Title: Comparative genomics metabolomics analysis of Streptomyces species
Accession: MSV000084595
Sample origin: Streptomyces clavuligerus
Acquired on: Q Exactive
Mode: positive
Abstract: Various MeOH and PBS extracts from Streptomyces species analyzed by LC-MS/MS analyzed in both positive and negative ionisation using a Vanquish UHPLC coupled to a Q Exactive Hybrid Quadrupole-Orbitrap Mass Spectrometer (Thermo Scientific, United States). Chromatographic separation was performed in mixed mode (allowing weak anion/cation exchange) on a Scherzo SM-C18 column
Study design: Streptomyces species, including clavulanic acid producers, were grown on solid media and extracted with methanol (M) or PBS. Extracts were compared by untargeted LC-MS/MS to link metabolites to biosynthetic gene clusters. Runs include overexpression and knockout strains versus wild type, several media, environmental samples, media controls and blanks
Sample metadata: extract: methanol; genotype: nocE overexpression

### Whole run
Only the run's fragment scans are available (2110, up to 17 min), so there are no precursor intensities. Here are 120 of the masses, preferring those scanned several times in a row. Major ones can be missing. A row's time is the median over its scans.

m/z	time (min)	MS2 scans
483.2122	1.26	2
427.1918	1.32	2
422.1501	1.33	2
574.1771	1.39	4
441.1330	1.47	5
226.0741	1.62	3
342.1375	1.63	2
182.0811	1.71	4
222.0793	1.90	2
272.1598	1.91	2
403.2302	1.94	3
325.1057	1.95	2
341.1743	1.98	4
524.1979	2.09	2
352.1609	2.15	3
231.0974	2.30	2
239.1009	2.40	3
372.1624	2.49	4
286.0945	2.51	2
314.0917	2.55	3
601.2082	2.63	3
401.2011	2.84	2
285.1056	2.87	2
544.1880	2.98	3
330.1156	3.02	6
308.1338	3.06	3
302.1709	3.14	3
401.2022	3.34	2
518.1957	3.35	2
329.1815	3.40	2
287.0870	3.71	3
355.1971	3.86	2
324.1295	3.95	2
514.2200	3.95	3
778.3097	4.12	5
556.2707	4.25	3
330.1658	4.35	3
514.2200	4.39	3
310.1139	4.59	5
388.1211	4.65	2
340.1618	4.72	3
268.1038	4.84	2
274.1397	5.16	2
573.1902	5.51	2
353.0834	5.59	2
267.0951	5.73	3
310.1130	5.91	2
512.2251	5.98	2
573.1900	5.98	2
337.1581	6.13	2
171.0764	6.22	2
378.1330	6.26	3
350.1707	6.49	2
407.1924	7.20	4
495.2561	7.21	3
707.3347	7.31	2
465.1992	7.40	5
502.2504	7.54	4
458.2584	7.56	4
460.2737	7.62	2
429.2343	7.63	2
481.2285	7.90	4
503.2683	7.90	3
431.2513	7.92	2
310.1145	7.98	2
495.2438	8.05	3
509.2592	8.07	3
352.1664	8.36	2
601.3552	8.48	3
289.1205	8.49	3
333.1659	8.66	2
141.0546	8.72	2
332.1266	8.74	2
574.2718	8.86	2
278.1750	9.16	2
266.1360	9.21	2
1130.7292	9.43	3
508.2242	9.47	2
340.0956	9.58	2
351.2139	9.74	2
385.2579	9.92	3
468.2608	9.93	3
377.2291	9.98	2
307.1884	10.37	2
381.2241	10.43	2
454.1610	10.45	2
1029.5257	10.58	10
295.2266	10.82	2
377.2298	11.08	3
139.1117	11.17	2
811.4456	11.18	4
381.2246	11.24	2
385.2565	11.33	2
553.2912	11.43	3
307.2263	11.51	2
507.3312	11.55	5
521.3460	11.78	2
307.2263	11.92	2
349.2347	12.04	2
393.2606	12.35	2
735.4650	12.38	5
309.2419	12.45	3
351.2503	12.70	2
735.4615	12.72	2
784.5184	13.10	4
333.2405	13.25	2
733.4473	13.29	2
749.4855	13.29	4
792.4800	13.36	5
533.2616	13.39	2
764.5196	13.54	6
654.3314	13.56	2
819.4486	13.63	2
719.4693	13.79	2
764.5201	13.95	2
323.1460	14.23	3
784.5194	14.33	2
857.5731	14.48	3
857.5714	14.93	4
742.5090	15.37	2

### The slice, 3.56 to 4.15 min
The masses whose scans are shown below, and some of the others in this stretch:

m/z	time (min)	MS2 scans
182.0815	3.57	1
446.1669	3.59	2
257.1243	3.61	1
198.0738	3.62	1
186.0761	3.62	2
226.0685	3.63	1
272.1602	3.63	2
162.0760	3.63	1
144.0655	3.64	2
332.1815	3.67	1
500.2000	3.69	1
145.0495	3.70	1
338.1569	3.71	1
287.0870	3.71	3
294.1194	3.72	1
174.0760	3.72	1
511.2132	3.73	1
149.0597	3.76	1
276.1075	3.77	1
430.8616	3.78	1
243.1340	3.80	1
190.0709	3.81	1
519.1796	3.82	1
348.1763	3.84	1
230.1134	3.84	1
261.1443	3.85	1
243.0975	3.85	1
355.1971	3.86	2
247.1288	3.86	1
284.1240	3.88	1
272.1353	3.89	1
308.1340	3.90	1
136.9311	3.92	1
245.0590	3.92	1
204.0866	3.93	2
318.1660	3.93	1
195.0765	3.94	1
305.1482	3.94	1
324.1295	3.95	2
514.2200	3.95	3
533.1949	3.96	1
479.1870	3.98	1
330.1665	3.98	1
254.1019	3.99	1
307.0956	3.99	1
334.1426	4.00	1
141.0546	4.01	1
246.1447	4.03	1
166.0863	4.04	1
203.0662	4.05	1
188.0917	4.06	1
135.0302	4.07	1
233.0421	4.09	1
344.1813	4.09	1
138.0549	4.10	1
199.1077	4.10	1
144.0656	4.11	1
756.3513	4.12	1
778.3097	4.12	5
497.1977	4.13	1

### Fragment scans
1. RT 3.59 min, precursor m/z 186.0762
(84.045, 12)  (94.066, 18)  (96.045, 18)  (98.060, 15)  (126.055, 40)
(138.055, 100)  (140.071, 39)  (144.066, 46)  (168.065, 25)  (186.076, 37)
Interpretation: Composition C8H12NO4+; not identified further. Confidence 1.00. Likely class: Organooxygen compounds.
Annotated peaks:
  186.076 C8H12NO4+ precursor
  168.065 C8H10NO3+ loss of H2O
  144.066 C6H10NO3+ loss of C2H2O
  140.071 C7H10NO2+ loss of CH2O2
  138.055 C7H8NO2+ loss of CH4O2
  126.055 C6H8NO2+ loss of C2H4O2
  98.060 C5H8NO+ loss of C3H4O3
  96.045 C5H6NO+ loss of C3H6O3
  94.066 C6H8N+ loss of C2H4O4
  84.045 C4H6NO+ loss of C4H6O3

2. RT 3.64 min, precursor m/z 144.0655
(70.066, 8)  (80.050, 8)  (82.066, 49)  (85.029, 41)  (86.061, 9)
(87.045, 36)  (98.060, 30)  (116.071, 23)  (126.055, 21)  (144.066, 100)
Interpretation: Composition C6H10NO3+; not identified further. Possibly formed in the source. Confidence 1.00.
Annotated peaks:
  144.066 C6H10NO3+ precursor
  126.055 C6H8NO2+ loss of H2O
  116.071 C5H10NO2+ loss of CO
  98.060 C5H8NO+ loss of CH2O2
  87.045 C4H7O2+ loss of C2H3NO
  86.061 C4H8NO+ loss of C2H2O2
  85.029 C4H5O2+ loss of C2H5NO
  82.066 C5H8N+ loss of CH2O3
  80.050 C5H6N+ loss of CH2O2 + H2O
  70.066 C4H8N+ loss of C2H2O3

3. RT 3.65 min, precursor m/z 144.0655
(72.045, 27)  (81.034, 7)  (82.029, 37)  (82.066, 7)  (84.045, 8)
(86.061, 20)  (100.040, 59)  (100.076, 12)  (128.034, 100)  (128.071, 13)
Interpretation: Composition C6H10NO3+; not identified further. Possibly formed in the source. Confidence 0.93.
Annotated peaks:
  128.034 C5H6NO3+ loss of CH4
  100.076 C5H10NO+ loss of CO2
  100.040 C4H6NO2+ loss of C2H4O
  86.061 C4H8NO+ loss of C2H2O2
  84.045 C4H6NO+ loss of C2H4O2
  82.066 C5H8N+ loss of CH2O3
  82.029 C4H4NO+ loss of C2H6O2
  81.034 C5H5O+ loss of CH5NO2
  72.045 C3H6NO+ loss of C3H4O2

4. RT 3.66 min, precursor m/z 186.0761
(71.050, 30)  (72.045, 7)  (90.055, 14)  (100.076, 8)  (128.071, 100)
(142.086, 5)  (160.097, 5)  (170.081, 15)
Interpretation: Composition C8H12NO4+; not identified further. Confidence 1.00.
Annotated peaks:
  142.086 C7H12NO2+ loss of CO2
  128.071 C6H10NO2+ loss of C2H2O2
  100.076 C5H10NO+ loss of C3H2O3
  90.055 C3H8NO2+ loss of C5H4O2
  72.045 C3H6NO+ loss of C5H6O3
  71.050 C4H7O+ loss of C4H5NO3

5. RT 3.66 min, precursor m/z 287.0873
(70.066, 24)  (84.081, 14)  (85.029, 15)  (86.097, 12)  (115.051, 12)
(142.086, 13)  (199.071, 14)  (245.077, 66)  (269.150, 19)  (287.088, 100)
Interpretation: C11H15N2O7+; most likely C11H14N2O7 as [M+H]+. No structure assigned. Confidence 0.73.
Annotated peaks:
  287.088 C11H15N2O7+ precursor
  245.077 C9H13N2O6+ loss of C2H2O
  199.071 C8H11N2O4+ loss of C3H4O3
  142.086 C7H12NO2+ loss of C4H3NO5
  115.051 C4H7N2O2+ loss of C7H8O5
  86.097 C5H12N+
  85.029 C4H5O2+
  84.081 C5H10N+
  70.066 C4H8N+

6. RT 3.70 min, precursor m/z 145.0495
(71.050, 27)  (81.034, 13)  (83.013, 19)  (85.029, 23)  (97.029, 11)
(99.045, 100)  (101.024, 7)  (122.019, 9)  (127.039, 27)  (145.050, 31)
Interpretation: Composition C6H9O4+; not identified further. Confidence 1.00.
Annotated peaks:
  145.050 C6H9O4+ precursor
  127.039 C6H7O3+ loss of H2O
  101.024 C4H5O3+ loss of C2H4O
  99.045 C5H7O2+ loss of CH2O2
  97.029 C5H5O2+ loss of CH4O2
  85.029 C4H5O2+ loss of C2H4O2
  83.013 C4H3O2+ loss of C2H6O2
  81.034 C5H5O+ loss of CH2O2 + H2O
  71.050 C4H7O+ loss of C2H2O3

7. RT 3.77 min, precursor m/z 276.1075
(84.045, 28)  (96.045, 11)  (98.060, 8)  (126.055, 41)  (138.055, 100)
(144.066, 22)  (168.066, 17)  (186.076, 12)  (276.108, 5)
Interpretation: Composition C11H18NO7+; not identified further. Confidence 1.00. Likely class: Organooxygen compounds.
Annotated peaks:
  276.108 C11H18NO7+ precursor
  186.076 C8H12NO4+ loss of C3H6O3
  168.066 C8H10NO3+ loss of C3H8O4
  144.066 C6H10NO3+ loss of C5H8O4
  138.055 C7H8NO2+ loss of C4H10O5
  126.055 C6H8NO2+ loss of C5H10O5
  98.060 C5H8NO+ loss of C6H10O6
  96.045 C5H6NO+ loss of C6H12O6
  84.045 C4H6NO+ loss of C7H12O6

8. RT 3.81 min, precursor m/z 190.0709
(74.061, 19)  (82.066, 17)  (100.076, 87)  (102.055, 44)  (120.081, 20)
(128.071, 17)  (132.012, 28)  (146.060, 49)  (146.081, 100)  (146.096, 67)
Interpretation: C7H12NO5+; most likely C7H11NO5 as [M+H]+. No structure assigned. Confidence 0.84. Likely class: Carboxylic acids and derivatives.
Annotated peaks:
  146.081 C6H12NO3+ loss of CO2
  128.071 C6H10NO2+ loss of CH2O3
  102.055 C4H8NO2+ loss of C3H4O3
  100.076 C5H10NO+ loss of C2H2O4
  82.066 C5H8N+ loss of C2H4O5
  74.061 C3H8NO+ loss of C4H4O4

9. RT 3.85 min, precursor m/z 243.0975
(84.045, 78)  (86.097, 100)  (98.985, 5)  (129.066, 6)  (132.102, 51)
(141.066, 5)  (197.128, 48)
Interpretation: C10H15N2O5+; most likely C10H14N2O5 as [M+H]+. No structure assigned. This scan alone may not settle the call. Confidence 0.85.
Annotated peaks:
  141.066 C6H9N2O2+ loss of C4H6O3
  129.066 C5H9N2O2+ loss of C5H6O3
  86.097 C5H12N+ loss of C5H3NO5
  84.045 C4H6NO+ loss of C6H9NO4
Possible structures for C10H14N2O5 [M+H]+ (probability):
  0.29 NC(=O)c1ccn(C2OC(CO)C(O)C2O)c1
  0.18 1-beta-ribofuranosyl-1,3-diazepinone, O=C1NC=CC=CN1C1OC(CO)C(O)C1O
  0.05 C=C1OC2C(O)C(CO)OC2N1C=CC(N)=O
  0.03 CC1=CN2C(NC1=O)OC1C(O)C(CO)OC12
  0.45 none of these

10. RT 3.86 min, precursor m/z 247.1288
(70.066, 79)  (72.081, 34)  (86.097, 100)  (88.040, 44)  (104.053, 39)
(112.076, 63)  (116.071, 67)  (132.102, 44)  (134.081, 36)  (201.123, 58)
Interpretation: [M+H]+ of C10H18N2O5; probably aspartylleucine, CC(C)CC(NC(=O)C(N)CC(=O)O)C(=O)O or a near isomer. Confidence 0.73. Likely class: Carboxylic acids and derivatives.
Annotated peaks:
  201.123 C9H17N2O3+ loss of CH2O2
  134.081 C5H12NO3+ loss of C5H7NO2
  132.102 C6H14NO2+ loss of C4H5NO3
  116.071 C5H10NO2+ loss of C5H9NO3
  112.076 C6H10NO+ loss of C4H9NO4
  88.040 C3H6NO2+ loss of C7H13NO3
  86.097 C5H12N+ loss of C5H7NO5
  72.081 C4H10N+ loss of C6H9NO5
  70.066 C4H8N+ loss of C6H11NO5
Possible structures for C10H18N2O5 [M+H]+ (probability):
  0.22 aspartylleucine, CC(C)CC(NC(=O)C(N)CC(=O)O)C(=O)O
  0.16 Asp-Ile, CCC(C)C(NC(=O)C(N)CC(=O)O)C(=O)O
  0.62 none of these

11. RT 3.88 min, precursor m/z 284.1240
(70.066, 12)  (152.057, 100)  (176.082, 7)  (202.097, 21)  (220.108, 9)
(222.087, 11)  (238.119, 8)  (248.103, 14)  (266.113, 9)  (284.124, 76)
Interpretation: C12H18N3O5+; most likely C12H17N3O5 as [M+H]+. No structure assigned. This scan alone may not settle the call. Confidence 0.70.
Annotated peaks:
  284.124 C12H18N3O5+ precursor
  266.113 C12H16N3O4+ loss of H2O
  248.103 C12H14N3O3+ loss of 2 H2O
  238.119 C11H16N3O3+ loss of CH2O2
  222.087 C10H12N3O3+ loss of C2H6O2
  220.108 C11H14N3O2+ loss of CH2O2 + H2O
  202.097 C11H12N3O+
  176.082 C9H10N3O+ loss of C3H8O4
  152.057 C4H10NO5+ loss of C8H8N2
  70.066 C4H8N+

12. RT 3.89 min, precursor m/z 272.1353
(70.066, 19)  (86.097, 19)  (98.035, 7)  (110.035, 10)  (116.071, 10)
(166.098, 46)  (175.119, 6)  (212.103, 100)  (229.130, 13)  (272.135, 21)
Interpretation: C10H18N5O4+; most likely C10H17N5O4 as [M+H]+. No structure assigned. Confidence 0.83.
Annotated peaks:
  272.135 C10H18N5O4+ precursor
  229.130 C9H17N4O3+ loss of HNCO
  212.103 C9H14N3O3+ loss of CH4N2O
  175.119 C6H15N4O2+ loss of C4H3NO2
  166.098 C8H12N3O+ loss of C2H6N2O3
  116.071 C5H10NO2+ loss of C5H8N4O2
  110.035 C4H4N3O+ loss of C6H14N2O3
  98.035 C3H4N3O+ loss of C7H14N2O3
  86.097 C5H12N+ loss of C5H6N4O4
  70.066 C4H8N+

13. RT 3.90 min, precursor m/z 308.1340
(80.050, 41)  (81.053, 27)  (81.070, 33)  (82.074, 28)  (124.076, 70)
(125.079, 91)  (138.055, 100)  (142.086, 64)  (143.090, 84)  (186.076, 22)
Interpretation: C12H22NO8+; most likely C12H21NO8 as [M+H]+. No structure assigned. Confidence 0.76.
Annotated peaks:
  186.076 C8H12NO4+ loss of C4H10O4
  142.086 C7H12NO2+ loss of C5H10O6
  138.055 C7H8NO2+
  124.076 C7H10NO+ loss of C5H12O7
  81.070 C6H9+
  80.050 C5H6N+

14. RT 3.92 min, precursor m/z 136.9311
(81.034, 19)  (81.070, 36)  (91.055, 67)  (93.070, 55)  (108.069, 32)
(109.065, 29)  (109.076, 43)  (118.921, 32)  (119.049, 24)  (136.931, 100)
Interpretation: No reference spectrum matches. No formula scored well. Losses from the precursor: H2O to 118.921.

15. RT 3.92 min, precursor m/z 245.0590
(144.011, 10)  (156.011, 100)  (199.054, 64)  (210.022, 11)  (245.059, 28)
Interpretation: C9H13N2O4S+; most likely C9H12N2O4S as [M+H]+. No structure assigned. Confidence 0.97. Likely class: Carboxylic acids and derivatives.
Annotated peaks:
  245.059 C9H13N2O4S+ precursor
  210.022 C9H8NO3S+ loss of H2O + NH3
  199.054 C8H11N2O2S+ loss of CH2O2
  156.011 C6H6NO2S+ loss of C3H7NO2
  144.011 C5H6NO2S+ loss of C4H7NO2

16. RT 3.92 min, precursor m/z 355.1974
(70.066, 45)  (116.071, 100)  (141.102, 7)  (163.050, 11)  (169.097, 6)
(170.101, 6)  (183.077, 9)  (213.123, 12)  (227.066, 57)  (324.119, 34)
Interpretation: Tentatively Ala-Ala-Pro-Pro, CC(N)C(=O)NC(C)C(=O)N1CCCC1C(=O)N1CCCC1C(=O)O or a related isomer (C16H26N4O5, [M+H]+). Confidence 0.50. Likely class: Polypeptides.
Annotated peaks:
  227.066 C9H11N2O5+ loss of C7H16N2
  213.123 C10H17N2O3+ loss of C6H10N2O2
  183.077 C8H11N2O3+ loss of C8H16N2O2
  169.097 C8H13N2O2+ loss of C8H14N2O3
  163.050 C8H7N2O2+ loss of C8H20N2O3
  141.102 C7H13N2O+
  116.071 C5H10NO2+
  70.066 C4H8N+
Possible structures for C16H26N4O5 [M+H]+ (probability):
  0.19 Ala-Ala-Pro-Pro, CC(N)C(=O)NC(C)C(=O)N1CCCC1C(=O)N1CCCC1C(=O)O
  0.09 CC(N)C(=O)N1CCCC1C(=O)NC(C)C(=O)N1CCCC1C(=O)O
  0.72 none of these

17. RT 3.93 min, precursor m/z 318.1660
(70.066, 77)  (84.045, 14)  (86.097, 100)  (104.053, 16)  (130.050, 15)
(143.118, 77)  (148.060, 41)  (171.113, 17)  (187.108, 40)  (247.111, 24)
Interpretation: Tentatively Leu-Gly-Glu, CC(C)CC(N)C(=O)NCC(=O)NC(CCC(=O)O)C(=O)O or a related isomer (C13H23N3O6, [M+H]+). Confidence 0.50. Likely class: Polypeptides.
Annotated peaks:
  187.108 C8H15N2O3+ loss of C5H9NO3
  171.113 C8H15N2O2+ loss of C5H9NO4
  148.060 C5H10NO4+ loss of C8H14N2O2
  143.118 C7H15N2O+ loss of C6H9NO5
  130.050 C5H8NO3+ loss of C8H16N2O3
  86.097 C5H12N+
  84.045 C4H6NO+
  70.066 C4H8N+

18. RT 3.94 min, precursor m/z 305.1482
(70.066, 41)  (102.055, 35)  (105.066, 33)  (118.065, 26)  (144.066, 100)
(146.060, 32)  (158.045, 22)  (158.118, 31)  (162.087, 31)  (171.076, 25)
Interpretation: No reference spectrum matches. No formula scored well. By mass alone: 171.076 C7H11N2O3+, 158.118 C8H16NO2+, 144.066 C6H10NO3+, 118.065 C8H8N+, 105.066 C3H9N2O2+, 102.055 C4H8NO2+, 70.066 C4H8N+.

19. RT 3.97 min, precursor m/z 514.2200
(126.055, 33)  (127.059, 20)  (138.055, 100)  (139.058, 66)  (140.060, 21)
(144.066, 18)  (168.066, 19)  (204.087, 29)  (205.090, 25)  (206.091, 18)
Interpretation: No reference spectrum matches. No formula scored well. By mass alone: 168.066 C8H10NO3+, 144.066 C6H10NO3+, 138.055 C7H8NO2+, 126.055 C6H8NO2+.

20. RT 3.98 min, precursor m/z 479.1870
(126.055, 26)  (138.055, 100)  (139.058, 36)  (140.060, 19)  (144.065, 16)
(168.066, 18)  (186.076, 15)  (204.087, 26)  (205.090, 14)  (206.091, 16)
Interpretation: [M+H-H2O]+ of C19H32N2O13; probably (NAG)(NAM)-None, CC(=O)NC1C(OC2C(CO)OC(O)C(NC(C)=O)C2OC(C)C(=O)O)OC(CO)C(O)C1O or a near isomer. Confidence 0.78. Likely class: Organooxygen compounds.
Annotated peaks:
  205.090 C15H11N+•
  204.087 C8H14NO5+
  186.076 C8H12NO4+
  168.066 C8H10NO3+
  144.065 C6H10NO3+
  138.055 C7H8NO2+
  126.055 C6H8NO2+
Possible structures (probability):
  0.12 (NAG)(NAM)-None, CC(=O)NC1C(OC2C(CO)OC(O)C(NC(C)=O)C2OC(C)C(=O)O)OC(CO)C(O)C1O as [M+H-H2O]+
  0.04 (NAG)(anNAM)-None, CC(=O)NC1C(OC2C3COC(O3)C(NC(C)=O)C2OC(C)C(=O)O)OC(CO)C(O)C1O as [M+H]+
  0.84 none of these

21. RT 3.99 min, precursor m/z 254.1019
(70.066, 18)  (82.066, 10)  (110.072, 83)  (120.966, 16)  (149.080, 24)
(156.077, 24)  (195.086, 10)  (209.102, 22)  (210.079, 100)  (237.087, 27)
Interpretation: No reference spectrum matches. No formula scored well. By mass alone: 110.072 C5H8N3+, 82.066 C5H8N+, 70.066 C4H8N+.

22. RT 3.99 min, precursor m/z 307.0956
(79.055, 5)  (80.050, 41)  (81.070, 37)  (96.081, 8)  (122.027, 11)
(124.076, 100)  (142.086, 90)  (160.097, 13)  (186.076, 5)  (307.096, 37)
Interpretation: C11H19N2O6S+; most likely C11H18N2O6S as [M+H]+. No structure assigned. Confidence 0.87. Likely class: Carboxylic acids and derivatives.
Annotated peaks:
  307.096 C11H19N2O6S+ precursor
  186.076 C8H12NO4+ loss of C3H7NO2S
  160.097 C7H14NO3+ loss of C4H5NO3S
  142.086 C7H12NO2+ loss of C4H7NO4S
  124.076 C7H10NO+ loss of C4H9NO5S
  122.027 C3H8NO2S+ loss of C8H11NO4
  96.081 C6H10N+
  81.070 C6H9+
  80.050 C5H6N+
  79.055 C6H7+

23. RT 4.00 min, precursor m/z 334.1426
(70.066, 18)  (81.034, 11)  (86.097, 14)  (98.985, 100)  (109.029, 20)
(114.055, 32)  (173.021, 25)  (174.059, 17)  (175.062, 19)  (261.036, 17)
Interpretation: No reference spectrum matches. No formula scored well. By mass alone: 114.055 C5H8NO2+, 109.029 C6H5O2+, 86.097 C5H12N+, 70.066 C4H8N+.

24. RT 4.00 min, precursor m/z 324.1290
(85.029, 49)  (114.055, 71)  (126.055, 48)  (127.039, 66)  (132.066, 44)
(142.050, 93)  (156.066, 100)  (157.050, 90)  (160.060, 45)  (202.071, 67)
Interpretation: Tentative composition C12H22NO9+. Confidence 0.81.
Annotated peaks:
  202.071 C8H12NO5+ loss of C4H10O4
  160.060 C6H10NO4+ loss of C6H12O5
  157.050 C7H9O4+ loss of C5H13NO5
  156.066 C7H10NO3+ loss of C5H12O6
  142.050 C6H8NO3+ loss of C6H14O6
  132.066 C5H10NO3+ loss of C7H12O6
  127.039 C6H7O3+ loss of C6H15NO6
  126.055 C6H8NO2+ loss of C6H14O7
  114.055 C5H8NO2+
  85.029 C4H5O2+

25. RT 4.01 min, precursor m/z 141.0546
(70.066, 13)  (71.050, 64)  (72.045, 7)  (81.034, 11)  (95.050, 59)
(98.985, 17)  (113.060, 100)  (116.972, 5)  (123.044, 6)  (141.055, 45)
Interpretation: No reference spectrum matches. No formula scored well. Losses from the precursor: CO to 113.060, CH2O2 to 95.050, C2H4O2 to 81.034. By mass alone: 123.044 C7H7O2+, 113.060 C6H9O2+, 95.050 C6H7O+, 81.034 C5H5O+, 72.045 C3H6NO+.

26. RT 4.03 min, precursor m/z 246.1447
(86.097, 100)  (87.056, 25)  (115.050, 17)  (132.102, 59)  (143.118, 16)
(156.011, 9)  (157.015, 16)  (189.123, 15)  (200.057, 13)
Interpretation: Tentatively Gly-Gly-Leu, CC(C)CC(NC(=O)CNC(=O)CN)C(=O)O or a related isomer (C10H19N3O4, [M+H]+). Confidence 0.60. Likely class: Carboxylic acids and derivatives.
Annotated peaks:
  189.123 C8H17N2O3+ loss of C2H3NO
  143.118 C7H15N2O+ loss of C3H5NO3
  132.102 C6H14NO2+ loss of C4H6N2O2
  115.050 C4H7N2O2+ loss of C6H13NO2
  87.056 C3H7N2O+ loss of C7H13NO3
  86.097 C5H12N+ loss of C5H8N2O4

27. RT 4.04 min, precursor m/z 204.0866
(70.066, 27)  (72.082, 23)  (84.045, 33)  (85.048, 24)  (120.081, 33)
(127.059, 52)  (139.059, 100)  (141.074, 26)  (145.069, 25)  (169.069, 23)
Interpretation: Composition C8H14NO5+; not identified further. This scan alone may not settle the call. Much of the strong signal is not assigned to this ion.

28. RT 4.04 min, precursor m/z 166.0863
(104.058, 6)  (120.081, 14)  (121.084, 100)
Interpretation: Composition C9H12NO2+; not identified further. Possibly formed in the source. Much of the strong signal is not assigned to this ion.

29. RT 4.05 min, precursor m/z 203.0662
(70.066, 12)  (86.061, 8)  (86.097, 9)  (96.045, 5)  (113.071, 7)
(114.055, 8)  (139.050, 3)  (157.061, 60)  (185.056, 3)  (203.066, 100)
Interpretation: C7H11N2O5+; most likely C7H10N2O5 as [M+H]+. No structure assigned. Confidence 0.84.
Annotated peaks:
  203.066 C7H11N2O5+ precursor
  185.056 C7H9N2O4+ loss of H2O
  157.061 C6H9N2O3+ loss of CH2O2
  139.050 C6H7N2O2+ loss of CH2O2 + H2O
  114.055 C5H8NO2+ loss of C2H3NO3
  113.071 C5H9N2O+ loss of C2H2O4
  96.045 C5H6NO+ loss of C2H5NO4
  86.061 C4H8NO+ loss of C3H3NO4
  70.066 C4H8N+ loss of C3H3NO5
Possible structures for C7H10N2O5 [M+H]+ (probability):
  0.30 NC(CC1CC(C(=O)O)=NO1)C(=O)O
  0.14 O=C(O)C1NCC2ONC(C(=O)O)C21
  0.13 Penmacric acid, NC(C(=O)O)C1CC(C(=O)O)NC1=O
  0.04 5-amino-6-oxopiperidine-2,4-dicarboxylic acid, NC1C(=O)NC(C(=O)O)CC1C(=O)O
  0.39 none of these

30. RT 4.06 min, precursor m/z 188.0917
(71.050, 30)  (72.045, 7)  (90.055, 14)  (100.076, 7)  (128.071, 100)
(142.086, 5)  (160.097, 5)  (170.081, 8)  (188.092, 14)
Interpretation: C8H14NO4+; most likely C8H13NO4 as [M+H]+. No structure assigned. Confidence 0.75.
Annotated peaks:
  188.092 C8H14NO4+ precursor
  170.081 C8H12NO3+ loss of H2O
  160.097 C7H14NO3+ loss of CO
  142.086 C7H12NO2+ loss of CH2O2
  128.071 C6H10NO2+ loss of C2H4O2
  100.076 C5H10NO+ loss of C3H4O3
  90.055 C3H8NO2+ loss of C5H6O2
  72.045 C3H6NO+ loss of C5H8O3
  71.050 C4H7O+ loss of C4H7NO3

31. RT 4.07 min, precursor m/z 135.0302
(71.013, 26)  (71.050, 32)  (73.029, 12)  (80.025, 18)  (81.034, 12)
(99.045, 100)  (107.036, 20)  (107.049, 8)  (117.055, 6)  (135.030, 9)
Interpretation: Tentative composition C5H3N4O+. This ion alone may not settle the call. Much of the strong signal is not assigned to this ion.

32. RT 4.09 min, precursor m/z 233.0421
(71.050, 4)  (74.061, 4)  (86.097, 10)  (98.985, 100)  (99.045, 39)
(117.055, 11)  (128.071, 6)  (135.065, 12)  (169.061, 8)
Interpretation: C5H14O8P+; most likely C5H13O8P as [M+H]+. No structure assigned. Confidence 1.00. Likely class: Organic phosphoric acids and derivatives.
Annotated peaks:
  135.065 C5H11O4+ loss of H3PO4
  117.055 C5H9O3+
  99.045 C5H7O2+
  98.985 H4O4P+ loss of C5H10O4
  71.050 C4H7O+
Possible structures for C5H13O8P [M+H]+ (probability):
  0.44 Xylitol 5-phosphate, O=P(O)(O)OCC(O)C(O)C(O)CO
  0.56 none of these

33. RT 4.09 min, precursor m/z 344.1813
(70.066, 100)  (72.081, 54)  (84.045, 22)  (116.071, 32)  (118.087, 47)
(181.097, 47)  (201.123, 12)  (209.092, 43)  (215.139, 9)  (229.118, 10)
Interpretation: C15H26N3O6+; most likely C15H25N3O6 as [M+H]+. No structure assigned. Confidence 0.98.
Annotated peaks:
  229.118 C10H17N2O4+ loss of C5H9NO2
  215.139 C10H19N2O3+ loss of C5H7NO3
  209.092 C10H13N2O3+ loss of C5H13NO3
  201.123 C9H17N2O3+ loss of C6H9NO3
  181.097 C9H13N2O2+ loss of C6H13NO4
  118.087 C5H12NO2+
  116.071 C5H10NO2+
  84.045 C4H6NO+
  72.081 C4H10N+
  70.066 C4H8N+
Possible structures for C15H25N3O6 [M+H]+ (probability):
  0.25 Glu-Pro-Val, CC(C)C(NC(=O)C1CCCN1C(=O)C(N)CCC(=O)O)C(=O)O
  0.12 Glu-Val-Pro, CC(C)C(NC(=O)C(N)CCC(=O)O)C(=O)N1CCCC1C(=O)O
  0.63 none of these

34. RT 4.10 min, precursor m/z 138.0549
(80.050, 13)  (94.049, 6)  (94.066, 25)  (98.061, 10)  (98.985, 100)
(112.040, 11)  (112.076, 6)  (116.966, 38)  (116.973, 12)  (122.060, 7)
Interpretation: Composition C7H8NO2+; not identified further. Much of the strong signal is not assigned to this ion.

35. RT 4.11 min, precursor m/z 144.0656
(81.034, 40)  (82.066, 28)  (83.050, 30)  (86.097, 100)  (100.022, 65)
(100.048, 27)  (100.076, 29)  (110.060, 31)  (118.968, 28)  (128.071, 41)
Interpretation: Composition C6H10NO3+; not identified further.

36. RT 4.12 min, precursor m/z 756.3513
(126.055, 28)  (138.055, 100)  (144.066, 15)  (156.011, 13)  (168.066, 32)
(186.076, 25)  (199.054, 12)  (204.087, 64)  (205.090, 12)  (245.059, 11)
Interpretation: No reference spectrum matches. No formula scored well. By mass alone: 168.066 C8H10NO3+, 144.066 C6H10NO3+, 138.055 C7H8NO2+, 126.055 C6H8NO2+.

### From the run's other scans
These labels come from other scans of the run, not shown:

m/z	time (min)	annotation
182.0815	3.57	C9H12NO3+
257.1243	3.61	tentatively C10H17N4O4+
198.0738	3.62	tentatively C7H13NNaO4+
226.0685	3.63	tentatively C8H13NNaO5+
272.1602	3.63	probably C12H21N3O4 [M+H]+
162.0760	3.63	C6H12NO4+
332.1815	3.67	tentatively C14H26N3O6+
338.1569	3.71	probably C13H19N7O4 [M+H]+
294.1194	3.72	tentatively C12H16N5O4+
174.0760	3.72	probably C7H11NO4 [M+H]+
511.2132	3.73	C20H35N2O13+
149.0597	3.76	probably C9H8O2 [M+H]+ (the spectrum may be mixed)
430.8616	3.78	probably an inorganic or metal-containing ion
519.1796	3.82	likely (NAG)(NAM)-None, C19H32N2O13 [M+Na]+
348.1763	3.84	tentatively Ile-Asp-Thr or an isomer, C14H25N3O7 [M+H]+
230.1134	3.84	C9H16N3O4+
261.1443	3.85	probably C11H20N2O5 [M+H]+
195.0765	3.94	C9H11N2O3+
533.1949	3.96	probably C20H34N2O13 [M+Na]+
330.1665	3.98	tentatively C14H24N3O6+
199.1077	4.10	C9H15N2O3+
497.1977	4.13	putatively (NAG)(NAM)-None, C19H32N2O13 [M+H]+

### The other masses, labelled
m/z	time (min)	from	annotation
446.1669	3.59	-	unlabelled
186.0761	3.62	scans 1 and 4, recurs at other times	C8H12NO4+ (perhaps background, or a peak's tail)
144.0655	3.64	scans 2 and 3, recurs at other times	C6H10NO3+ (perhaps background, or a peak's tail)
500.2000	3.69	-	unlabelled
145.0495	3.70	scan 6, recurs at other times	C6H9O4+ (perhaps background, or a peak's tail)
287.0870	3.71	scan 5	probably C11H14N2O7 [M+H]+
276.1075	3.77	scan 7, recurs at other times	C11H18NO7+ (perhaps background, or a peak's tail)
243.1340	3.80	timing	probably [M+H-H2O]+ of the molecule that gives 261.1443 (C11H20N2O5)
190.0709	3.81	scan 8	probably C7H11NO5 [M+H]+
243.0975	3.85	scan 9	probably C10H14N2O5 [M+H]+
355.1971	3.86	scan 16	tentatively Ala-Ala-Pro-Pro or an isomer, C16H26N4O5 [M+H]+
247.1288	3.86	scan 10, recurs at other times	likely aspartylleucine or an isomer, C10H18N2O5 [M+H]+ (perhaps background, or a peak's tail)
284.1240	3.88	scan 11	probably C12H17N3O5 [M+H]+
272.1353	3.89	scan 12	probably C10H17N5O4 [M+H]+
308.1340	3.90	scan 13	probably C12H21NO8 [M+H]+
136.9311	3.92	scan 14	unlabelled
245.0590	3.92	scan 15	probably C9H12N2O4S [M+H]+
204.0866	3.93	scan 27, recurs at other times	probably C8H14NO5+ (the spectrum may be mixed) (perhaps background, or a peak's tail)
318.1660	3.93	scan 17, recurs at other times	tentatively Leu-Gly-Glu or an isomer, C13H23N3O6 [M+H]+ (perhaps background, or a peak's tail)
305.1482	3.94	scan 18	unlabelled
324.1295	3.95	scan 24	tentatively C12H22NO9+
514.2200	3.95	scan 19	unlabelled
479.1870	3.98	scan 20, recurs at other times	likely (NAG)(NAM)-None or an isomer, C19H32N2O13 [M+H-H2O]+ (perhaps background, or a peak's tail)
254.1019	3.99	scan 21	unlabelled
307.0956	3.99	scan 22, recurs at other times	probably C11H18N2O6S [M+H]+ (perhaps background, or a peak's tail)
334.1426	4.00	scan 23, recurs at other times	unlabelled (perhaps background, or a peak's tail)
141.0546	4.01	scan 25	unlabelled
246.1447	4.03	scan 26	tentatively Gly-Gly-Leu or an isomer, C10H19N3O4 [M+H]+
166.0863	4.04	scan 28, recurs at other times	probably C9H12NO2+ (the spectrum may be mixed) (perhaps background, or a peak's tail)
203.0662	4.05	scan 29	probably C7H10N2O5 [M+H]+
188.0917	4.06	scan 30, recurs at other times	probably C8H13NO4 [M+H]+ (perhaps background, or a peak's tail)
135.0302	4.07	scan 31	tentatively C5H3N4O+ (the spectrum may be mixed)
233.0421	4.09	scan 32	probably C5H13O8P [M+H]+
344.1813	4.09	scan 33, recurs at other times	probably C15H25N3O6 [M+H]+ (perhaps background, or a peak's tail)
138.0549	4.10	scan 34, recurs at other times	probably C7H8NO2+ (the spectrum may be mixed) (perhaps background, or a peak's tail)
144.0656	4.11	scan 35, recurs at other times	probably C6H10NO3+ (perhaps background, or a peak's tail)
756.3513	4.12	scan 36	unlabelled
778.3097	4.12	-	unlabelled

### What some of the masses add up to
- At 3.85 min, 2 masses probably come from one molecule, C11H20N2O5: 261.1443 [M+H]+ and 243.1340 [M+H-H2O]+.